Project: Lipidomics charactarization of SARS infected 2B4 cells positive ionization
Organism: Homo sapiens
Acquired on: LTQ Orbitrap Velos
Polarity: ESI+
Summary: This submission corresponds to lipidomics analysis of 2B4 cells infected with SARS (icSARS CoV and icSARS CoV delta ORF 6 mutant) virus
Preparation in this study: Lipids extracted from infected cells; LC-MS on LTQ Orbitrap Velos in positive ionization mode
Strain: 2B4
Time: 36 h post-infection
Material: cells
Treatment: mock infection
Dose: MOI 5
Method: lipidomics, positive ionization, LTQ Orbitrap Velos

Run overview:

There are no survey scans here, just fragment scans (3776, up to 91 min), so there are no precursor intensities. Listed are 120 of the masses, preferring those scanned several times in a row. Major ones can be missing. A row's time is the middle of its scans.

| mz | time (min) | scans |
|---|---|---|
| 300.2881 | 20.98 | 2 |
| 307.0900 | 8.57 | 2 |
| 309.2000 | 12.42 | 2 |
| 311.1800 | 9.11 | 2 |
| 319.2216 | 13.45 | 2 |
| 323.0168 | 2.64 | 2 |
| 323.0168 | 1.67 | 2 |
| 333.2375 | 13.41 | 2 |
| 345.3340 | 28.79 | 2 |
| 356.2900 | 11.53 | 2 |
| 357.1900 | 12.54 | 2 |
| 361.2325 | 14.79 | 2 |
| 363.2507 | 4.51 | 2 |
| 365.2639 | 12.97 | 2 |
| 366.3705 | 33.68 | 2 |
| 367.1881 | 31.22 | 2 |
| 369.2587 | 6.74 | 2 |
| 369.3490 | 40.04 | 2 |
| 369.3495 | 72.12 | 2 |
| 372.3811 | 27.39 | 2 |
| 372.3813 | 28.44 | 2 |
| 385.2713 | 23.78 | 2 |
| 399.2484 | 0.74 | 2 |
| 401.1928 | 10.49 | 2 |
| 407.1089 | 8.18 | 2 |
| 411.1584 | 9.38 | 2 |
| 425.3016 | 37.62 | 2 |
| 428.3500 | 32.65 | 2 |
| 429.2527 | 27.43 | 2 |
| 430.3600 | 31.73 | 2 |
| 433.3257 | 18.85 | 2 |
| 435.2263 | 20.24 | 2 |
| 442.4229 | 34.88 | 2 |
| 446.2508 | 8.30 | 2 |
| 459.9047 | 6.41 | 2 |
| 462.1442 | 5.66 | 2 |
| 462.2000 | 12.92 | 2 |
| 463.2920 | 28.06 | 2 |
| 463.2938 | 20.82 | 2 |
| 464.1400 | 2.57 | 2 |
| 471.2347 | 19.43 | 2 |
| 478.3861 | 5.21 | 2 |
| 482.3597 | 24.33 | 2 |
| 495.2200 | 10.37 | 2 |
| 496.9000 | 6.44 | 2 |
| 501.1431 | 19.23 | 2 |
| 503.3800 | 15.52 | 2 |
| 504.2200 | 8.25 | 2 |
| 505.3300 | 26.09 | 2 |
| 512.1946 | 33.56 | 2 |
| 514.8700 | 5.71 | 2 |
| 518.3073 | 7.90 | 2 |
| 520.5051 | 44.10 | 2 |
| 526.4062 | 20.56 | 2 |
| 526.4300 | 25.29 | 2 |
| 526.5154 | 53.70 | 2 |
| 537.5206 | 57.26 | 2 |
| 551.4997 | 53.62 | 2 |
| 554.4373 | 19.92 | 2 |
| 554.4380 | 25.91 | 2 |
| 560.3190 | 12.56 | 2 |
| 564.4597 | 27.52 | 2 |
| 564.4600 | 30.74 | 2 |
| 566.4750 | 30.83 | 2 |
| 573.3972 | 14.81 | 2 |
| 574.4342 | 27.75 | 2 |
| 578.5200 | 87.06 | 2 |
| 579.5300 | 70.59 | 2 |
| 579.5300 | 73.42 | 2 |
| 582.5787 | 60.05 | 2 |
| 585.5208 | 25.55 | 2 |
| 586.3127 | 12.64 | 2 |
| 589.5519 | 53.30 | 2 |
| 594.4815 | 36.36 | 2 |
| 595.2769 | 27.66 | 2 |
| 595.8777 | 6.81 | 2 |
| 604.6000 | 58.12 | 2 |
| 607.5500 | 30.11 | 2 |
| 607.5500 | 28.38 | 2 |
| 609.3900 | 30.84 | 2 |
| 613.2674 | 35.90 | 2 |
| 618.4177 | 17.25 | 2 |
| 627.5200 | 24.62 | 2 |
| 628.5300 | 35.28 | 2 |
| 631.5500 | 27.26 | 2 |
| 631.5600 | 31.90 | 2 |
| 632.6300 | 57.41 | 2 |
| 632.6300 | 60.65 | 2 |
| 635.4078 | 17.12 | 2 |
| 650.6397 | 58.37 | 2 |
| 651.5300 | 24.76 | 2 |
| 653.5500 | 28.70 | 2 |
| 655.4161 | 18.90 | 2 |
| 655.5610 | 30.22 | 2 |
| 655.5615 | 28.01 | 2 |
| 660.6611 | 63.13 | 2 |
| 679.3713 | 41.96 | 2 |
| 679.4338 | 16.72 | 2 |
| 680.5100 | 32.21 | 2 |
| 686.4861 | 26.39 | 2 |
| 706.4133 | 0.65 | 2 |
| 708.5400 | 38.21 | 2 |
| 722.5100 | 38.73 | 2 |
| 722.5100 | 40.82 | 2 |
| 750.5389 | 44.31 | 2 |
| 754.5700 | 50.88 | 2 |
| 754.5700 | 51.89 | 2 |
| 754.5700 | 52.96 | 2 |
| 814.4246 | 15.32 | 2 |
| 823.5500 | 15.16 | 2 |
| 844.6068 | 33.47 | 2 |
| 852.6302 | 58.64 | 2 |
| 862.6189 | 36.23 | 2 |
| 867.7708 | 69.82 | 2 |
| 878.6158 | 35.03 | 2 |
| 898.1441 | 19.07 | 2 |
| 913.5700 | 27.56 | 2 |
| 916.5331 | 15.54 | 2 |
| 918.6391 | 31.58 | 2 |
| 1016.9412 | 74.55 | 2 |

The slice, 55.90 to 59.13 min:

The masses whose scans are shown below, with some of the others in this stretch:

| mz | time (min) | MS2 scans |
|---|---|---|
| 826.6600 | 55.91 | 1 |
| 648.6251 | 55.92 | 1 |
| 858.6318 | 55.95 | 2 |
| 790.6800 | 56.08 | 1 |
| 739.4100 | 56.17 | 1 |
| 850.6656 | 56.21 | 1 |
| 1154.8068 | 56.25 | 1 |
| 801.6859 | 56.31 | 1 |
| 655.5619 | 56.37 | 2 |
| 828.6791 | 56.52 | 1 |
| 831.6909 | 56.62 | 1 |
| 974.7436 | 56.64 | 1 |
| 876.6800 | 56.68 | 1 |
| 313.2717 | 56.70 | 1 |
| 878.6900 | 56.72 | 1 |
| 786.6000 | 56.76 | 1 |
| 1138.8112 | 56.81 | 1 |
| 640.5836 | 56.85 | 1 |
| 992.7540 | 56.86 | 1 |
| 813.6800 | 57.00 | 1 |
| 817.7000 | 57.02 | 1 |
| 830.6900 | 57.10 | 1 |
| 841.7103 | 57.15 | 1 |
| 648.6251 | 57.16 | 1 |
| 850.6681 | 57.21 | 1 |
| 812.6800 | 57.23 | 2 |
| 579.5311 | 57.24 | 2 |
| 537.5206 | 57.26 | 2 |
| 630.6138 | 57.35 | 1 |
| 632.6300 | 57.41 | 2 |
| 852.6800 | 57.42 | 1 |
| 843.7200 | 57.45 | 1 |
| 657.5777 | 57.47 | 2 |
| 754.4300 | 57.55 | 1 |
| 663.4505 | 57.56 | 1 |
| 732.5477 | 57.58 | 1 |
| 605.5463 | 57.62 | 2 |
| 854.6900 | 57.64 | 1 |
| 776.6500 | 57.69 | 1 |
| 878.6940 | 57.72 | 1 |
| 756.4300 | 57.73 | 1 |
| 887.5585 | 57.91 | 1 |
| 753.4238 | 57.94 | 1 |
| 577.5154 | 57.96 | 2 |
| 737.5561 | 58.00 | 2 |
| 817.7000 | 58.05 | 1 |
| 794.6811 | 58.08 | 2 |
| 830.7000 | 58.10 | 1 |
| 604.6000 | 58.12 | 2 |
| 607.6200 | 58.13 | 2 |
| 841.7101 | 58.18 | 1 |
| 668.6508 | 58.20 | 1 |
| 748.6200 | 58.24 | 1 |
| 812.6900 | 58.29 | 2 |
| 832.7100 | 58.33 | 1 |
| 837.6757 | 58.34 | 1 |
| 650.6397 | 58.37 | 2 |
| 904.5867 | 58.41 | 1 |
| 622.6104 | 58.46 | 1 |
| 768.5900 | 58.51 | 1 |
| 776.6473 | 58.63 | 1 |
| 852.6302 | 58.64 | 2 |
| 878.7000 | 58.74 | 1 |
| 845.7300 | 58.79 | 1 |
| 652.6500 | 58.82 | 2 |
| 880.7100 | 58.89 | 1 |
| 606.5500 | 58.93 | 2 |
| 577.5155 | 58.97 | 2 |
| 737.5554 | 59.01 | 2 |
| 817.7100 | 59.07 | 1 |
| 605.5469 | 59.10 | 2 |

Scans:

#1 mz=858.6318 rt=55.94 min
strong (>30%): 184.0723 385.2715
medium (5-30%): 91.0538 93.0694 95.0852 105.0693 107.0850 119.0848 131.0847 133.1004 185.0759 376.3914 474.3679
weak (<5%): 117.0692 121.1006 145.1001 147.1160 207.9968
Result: The ion is C51H89NO7P+. (p = 0.98). Likely class: Glycerophospholipids.
Fragment ions: 91.0538 = C7H7+ | 93.0694 = C7H9+ | 95.0852 = C7H11+ | 105.0693 = C8H9+ | 107.0850 = C8H11+ | 117.0692 = C9H9+ | 119.0848 = C9H11+ | 121.1006 = C9H13+ | 131.0847 = C10H11+ | 133.1004 = C10H13+ | 145.1001 = C11H13+ | 184.0723 = C5H15NO4P+ | 376.3914 = C26H50N+ | 385.2715 = C25H37O3+ | 474.3679 = C26H53NO4P+

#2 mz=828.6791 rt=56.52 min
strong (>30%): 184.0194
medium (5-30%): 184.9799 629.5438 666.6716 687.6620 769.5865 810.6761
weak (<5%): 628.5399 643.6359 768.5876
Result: Ion formula probably C48H95NO7P+. Much of the strong signal is not assigned to this ion.

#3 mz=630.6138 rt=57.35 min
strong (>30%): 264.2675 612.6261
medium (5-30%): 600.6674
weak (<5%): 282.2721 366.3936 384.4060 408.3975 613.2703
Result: Level 3: Cer 18:1;O2/24:1 | C42H81NO3 | [M+H-H2O]+.
Fragment ions: 264.2675 = C18H34N+

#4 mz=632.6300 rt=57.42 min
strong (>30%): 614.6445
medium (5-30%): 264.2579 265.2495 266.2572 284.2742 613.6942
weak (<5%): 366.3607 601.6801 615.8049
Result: Ion formula probably C42H82NO2+. This scan alone may not settle the call. Much of the strong signal is not assigned to this ion.

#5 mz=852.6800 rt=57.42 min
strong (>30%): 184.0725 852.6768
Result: Ion C50H95NO7P+, likely [M+H]+ of C50H94NO7P; structure open. (p = 0.88). Likely class: Glycerophospholipids.
Fragment ions: 184.0725 = C5H15NO4P+ | 852.6768 = C50H95NO7P+ (precursor)

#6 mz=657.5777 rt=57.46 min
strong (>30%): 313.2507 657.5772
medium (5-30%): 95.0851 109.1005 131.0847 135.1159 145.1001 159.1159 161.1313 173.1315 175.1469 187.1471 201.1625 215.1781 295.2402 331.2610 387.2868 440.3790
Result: The ion is C43H77O4+. (p = 1.00). Likely class: Glycerolipids.
Fragment ions: 95.0851 = C7H11+ | 109.1005 = C8H13+ | 131.0847 = C10H11+ | 135.1159 = C10H15+ | 145.1001 = C11H13+ | 159.1159 = C12H15+ | 161.1313 = C12H17+ | 173.1315 = C13H17+ | 175.1469 = C13H19+ | 187.1471 = C14H19+ | 201.1625 = C15H21+ | 215.1781 = C16H23+ | 295.2402 = C22H31+ | 313.2507 = C22H33O+ | 331.2610 = C22H35O2+ | 387.2868 = C25H39O3+ | 657.5772 = C43H77O4+ (precursor)

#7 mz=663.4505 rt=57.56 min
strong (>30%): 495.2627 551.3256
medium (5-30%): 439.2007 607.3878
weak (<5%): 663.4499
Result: [M+H]+ of C42H63O4P; probably Tris(2,4-di-tert-butylphenyl)phosphate, CC(C)(C)c1ccc(OP(=O)(Oc2ccc(C(C)(C)C)cc2C(C)(C)C)Oc2ccc(C(C)(C)C)cc2C(C)(C)C)c(C(C)(C)C)c1 or a near isomer. (p = 0.75). Likely class: Organic phosphoric acids and derivatives.
Ranked candidates for C42H63O4P [M+H]+: Tris(2,4-di-tert-butylphenyl)phosphate, CC(C)(C)c1ccc(OP(=O)(Oc2ccc(C(C)(C)C)cc2C(C)(C)C)Oc2ccc(C(C)(C)C)cc2C(C)(C)C)c(C(C)(C)C)c1: 0.40 | tris(3,5-ditert-butylphenyl) phosphate, CC(C)(C)c1cc(OP(=O)(Oc2cc(C(C)(C)C)cc(C(C)(C)C)c2)Oc2cc(C(C)(C)C)cc(C(C)(C)C)c2)cc(C(C)(C)C)c1: 0.04 | other: 0.56
Fragment ions: 439.2007 = C26H32O4P+ | 495.2627 = C30H40O4P+ | 551.3256 = C34H48O4P+ | 607.3878 = C38H56O4P+ (loss of C4H8) | 663.4499 = C42H64O4P+ (precursor)

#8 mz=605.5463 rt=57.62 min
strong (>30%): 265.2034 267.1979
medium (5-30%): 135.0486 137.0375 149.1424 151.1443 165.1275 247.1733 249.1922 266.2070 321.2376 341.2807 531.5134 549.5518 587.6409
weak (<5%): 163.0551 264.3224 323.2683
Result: The ion is C39H73O4+. This scan alone may not settle the call.

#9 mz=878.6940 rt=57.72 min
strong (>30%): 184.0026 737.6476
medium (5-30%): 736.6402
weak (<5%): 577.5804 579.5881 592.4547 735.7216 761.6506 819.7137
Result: Ion formula probably C52H97NO7P+. This scan alone may not settle the call. (p = 0.68)

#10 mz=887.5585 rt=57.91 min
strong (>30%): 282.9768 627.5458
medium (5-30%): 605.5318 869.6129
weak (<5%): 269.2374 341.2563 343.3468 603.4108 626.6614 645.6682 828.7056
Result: Probably PI 38:4, C47H83O13P, as [M+H]+. This scan alone may not settle the call. (p = 0.75).
Fragment ions: 605.5318 = C35H73O7+

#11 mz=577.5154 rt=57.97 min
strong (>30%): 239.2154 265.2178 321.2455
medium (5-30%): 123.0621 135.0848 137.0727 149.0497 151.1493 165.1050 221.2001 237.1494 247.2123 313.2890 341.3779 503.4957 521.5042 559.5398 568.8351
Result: Ion formula probably C37H69O4+.

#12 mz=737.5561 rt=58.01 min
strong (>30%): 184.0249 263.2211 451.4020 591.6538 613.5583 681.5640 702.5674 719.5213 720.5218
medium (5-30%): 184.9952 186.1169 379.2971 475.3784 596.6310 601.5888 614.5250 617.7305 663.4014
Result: Ion formula probably C42H78N2O6P+. This scan alone may not settle the call.

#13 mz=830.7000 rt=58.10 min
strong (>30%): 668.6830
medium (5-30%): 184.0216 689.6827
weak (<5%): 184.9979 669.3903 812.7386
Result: Ion formula probably C48H96NO9+. This scan alone may not settle the call.

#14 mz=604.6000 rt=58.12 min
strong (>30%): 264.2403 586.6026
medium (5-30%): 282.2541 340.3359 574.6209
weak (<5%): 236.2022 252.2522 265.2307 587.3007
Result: The ion is C40H78NO2+. This scan alone may not settle the call. Much of the strong signal is not assigned to this ion.

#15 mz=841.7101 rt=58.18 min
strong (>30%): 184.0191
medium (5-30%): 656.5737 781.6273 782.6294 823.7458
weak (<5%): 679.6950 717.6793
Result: Ion formula probably C49H98N2O6P+. This scan alone may not settle the call.

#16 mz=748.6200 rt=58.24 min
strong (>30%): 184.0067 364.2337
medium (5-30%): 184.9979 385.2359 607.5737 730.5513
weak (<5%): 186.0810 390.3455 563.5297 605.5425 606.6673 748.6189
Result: Ion formula probably C42H87NO7P+. This scan alone may not settle the call.

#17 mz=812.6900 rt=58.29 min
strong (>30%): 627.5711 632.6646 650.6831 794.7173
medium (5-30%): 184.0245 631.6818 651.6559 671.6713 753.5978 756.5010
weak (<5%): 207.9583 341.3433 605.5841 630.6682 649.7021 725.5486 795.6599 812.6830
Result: Ion formula probably C48H94NO8+.

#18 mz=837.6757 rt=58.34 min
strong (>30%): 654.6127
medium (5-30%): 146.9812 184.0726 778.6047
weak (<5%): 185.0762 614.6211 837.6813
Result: Probably SM 42:1;O2, C47H95N2O6P, as [M+Na]+. (p = 0.81).
Fragment ions: 146.9812 = C2H5NaO4P+ | 778.6047 = C44H86NNaO6P+ (loss of C3H9N) | 837.6813 = C47H95N2NaO6P+ (precursor)

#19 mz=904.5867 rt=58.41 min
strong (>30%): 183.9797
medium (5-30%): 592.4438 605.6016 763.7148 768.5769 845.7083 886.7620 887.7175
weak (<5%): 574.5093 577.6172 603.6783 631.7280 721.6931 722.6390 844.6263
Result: Ion formula probably C47H87NO13P+. This scan alone may not settle the call.

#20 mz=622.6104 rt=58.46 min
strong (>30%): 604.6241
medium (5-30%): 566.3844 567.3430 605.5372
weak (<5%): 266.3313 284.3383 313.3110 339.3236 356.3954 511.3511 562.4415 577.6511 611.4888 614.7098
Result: The ion is C40H80NO3+. This scan alone may not settle the call. Much of the strong signal is not assigned to this ion.

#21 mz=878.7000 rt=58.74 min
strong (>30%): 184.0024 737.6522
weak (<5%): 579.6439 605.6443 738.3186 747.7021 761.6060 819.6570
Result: Ion formula probably C49H98N3NaO6P+. Another ion of the same compound would help confirm this. (p = 0.57)

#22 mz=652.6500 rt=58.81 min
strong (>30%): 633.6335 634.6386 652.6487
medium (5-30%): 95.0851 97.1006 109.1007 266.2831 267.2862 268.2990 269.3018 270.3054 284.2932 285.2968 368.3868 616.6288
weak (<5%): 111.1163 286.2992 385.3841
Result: Mass differences fit H2O to 634.6386. Fragments with one fitting formula: 109.1007 C8H13+, 97.1006 C7H13+, 95.0851 C7H11+. No confident formula. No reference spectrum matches.

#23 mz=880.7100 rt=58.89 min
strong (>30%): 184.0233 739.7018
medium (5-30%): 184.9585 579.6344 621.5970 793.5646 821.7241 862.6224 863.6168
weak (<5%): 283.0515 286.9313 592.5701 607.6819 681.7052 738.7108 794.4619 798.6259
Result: Ion formula probably C52H99NO7P+.

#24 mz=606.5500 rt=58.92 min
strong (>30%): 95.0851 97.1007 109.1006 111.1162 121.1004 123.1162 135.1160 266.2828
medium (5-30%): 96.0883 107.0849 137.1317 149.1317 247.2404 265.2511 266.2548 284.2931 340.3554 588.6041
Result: Fragments with one fitting formula: 149.1317 C11H17+, 137.1317 C10H17+, 135.1160 C10H15+, 123.1162 C9H15+, 121.1004 C9H13+, 111.1162 C8H15+, 109.1006 C8H13+, 107.0849 C8H11+, 97.1007 C7H13+, 95.0851 C7H11+. No confident formula. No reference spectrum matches.

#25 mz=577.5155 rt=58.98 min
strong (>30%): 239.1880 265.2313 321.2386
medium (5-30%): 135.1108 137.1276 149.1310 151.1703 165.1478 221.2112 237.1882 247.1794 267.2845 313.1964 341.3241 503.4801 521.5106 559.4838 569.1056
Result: The ion is C37H69O4+. This scan alone may not settle the call.

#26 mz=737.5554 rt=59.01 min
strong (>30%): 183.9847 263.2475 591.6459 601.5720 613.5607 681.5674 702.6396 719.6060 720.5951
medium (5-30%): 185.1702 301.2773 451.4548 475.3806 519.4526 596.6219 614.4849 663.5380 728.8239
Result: Ion formula probably C42H78N2O6P+. This scan alone may not settle the call.

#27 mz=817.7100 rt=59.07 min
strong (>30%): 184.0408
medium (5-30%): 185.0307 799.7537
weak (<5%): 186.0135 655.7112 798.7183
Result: Ion formula probably C47H98N2O6P+. Another ion of the same compound would help confirm this.

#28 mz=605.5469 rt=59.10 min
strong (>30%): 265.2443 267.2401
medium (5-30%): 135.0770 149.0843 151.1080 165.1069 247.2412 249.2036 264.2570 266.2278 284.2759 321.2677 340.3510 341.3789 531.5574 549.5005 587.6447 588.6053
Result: Ion formula probably C39H73O4+.

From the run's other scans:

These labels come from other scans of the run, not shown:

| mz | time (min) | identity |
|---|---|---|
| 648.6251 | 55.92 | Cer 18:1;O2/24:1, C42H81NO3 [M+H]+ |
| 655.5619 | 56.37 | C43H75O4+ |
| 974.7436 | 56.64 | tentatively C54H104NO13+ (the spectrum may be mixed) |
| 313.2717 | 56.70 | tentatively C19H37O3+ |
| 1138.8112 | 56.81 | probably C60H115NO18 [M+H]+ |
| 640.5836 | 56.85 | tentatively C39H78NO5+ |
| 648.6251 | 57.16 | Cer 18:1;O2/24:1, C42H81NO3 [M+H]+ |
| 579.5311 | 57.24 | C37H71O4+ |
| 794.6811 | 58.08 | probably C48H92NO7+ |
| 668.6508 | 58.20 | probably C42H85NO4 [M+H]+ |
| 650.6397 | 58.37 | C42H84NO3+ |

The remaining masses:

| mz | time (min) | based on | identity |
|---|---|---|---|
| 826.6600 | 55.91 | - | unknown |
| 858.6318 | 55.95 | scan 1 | C51H89NO7P+ |
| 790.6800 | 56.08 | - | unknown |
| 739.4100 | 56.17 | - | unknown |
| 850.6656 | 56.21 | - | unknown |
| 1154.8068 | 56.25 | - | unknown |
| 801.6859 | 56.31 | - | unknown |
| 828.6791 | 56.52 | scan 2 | tentatively C48H95NO7P+ (the spectrum may be mixed) |
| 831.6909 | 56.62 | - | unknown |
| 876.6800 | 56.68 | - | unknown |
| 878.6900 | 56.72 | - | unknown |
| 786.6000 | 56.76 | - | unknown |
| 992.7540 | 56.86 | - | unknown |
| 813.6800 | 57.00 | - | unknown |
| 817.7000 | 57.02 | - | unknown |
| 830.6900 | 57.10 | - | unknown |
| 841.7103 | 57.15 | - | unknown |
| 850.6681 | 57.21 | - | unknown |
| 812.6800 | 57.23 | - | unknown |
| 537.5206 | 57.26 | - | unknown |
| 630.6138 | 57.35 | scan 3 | Cer 18:1;O2/24:1, C42H81NO3 [M+H-H2O]+ |
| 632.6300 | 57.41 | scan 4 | tentatively C42H82NO2+ (the spectrum may be mixed) |
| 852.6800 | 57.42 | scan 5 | probably C50H94NO7P [M+H]+ |
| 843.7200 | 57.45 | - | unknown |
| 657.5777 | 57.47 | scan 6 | C43H77O4+ |
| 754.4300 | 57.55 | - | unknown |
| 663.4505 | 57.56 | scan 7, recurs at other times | likely Tris(2,4-di-tert-butylphenyl)phosphate or an isomer, C42H63O4P [M+H]+, usually a lab contaminant (perhaps background, or a peak's tail) |
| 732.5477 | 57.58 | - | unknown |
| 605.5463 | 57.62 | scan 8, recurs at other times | probably C39H73O4+ (perhaps background, or a peak's tail) |
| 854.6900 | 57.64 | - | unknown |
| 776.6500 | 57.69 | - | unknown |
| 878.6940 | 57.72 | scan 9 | tentatively C52H97NO7P+ |
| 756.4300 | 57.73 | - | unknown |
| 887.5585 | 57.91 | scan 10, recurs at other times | likely PI 38:4, C47H83O13P [M+H]+ (perhaps background, or a peak's tail) |
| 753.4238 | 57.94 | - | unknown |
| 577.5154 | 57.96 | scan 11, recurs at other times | tentatively C37H69O4+ (perhaps background, or a peak's tail) |
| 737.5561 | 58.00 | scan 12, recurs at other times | tentatively C42H78N2O6P+ (perhaps background, or a peak's tail) |
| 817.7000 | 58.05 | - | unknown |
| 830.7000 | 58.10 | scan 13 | tentatively C48H96NO9+ |
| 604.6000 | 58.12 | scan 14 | probably C40H78NO2+ (the spectrum may be mixed) |
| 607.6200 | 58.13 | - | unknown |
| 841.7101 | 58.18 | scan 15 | tentatively C49H98N2O6P+ |
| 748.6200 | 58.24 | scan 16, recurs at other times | tentatively C42H87NO7P+ (perhaps background, or a peak's tail) |
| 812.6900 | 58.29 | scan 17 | tentatively C48H94NO8+ |
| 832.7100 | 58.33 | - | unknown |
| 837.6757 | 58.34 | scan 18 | likely SM 42:1;O2, C47H95N2O6P [M+Na]+ |
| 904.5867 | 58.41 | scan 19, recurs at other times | tentatively C47H87NO13P+ (perhaps background, or a peak's tail) |
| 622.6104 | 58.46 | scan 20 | probably C40H80NO3+ (the spectrum may be mixed) |
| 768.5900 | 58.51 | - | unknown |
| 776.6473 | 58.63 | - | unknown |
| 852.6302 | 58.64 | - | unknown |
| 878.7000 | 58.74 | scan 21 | tentatively C49H98N3NaO6P+ |
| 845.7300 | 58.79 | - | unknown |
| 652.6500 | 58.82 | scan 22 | unknown |
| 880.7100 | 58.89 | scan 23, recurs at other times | tentatively C52H99NO7P+ (perhaps background, or a peak's tail) |
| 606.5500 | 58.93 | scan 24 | unknown |
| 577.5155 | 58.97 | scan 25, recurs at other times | probably C37H69O4+ (perhaps background, or a peak's tail) |
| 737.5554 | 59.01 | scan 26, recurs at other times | tentatively C42H78N2O6P+ (perhaps background, or a peak's tail) |
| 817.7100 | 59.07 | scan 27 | tentatively C47H98N2O6P+ |
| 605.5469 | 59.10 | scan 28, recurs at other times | tentatively C39H73O4+ (perhaps background, or a peak's tail) |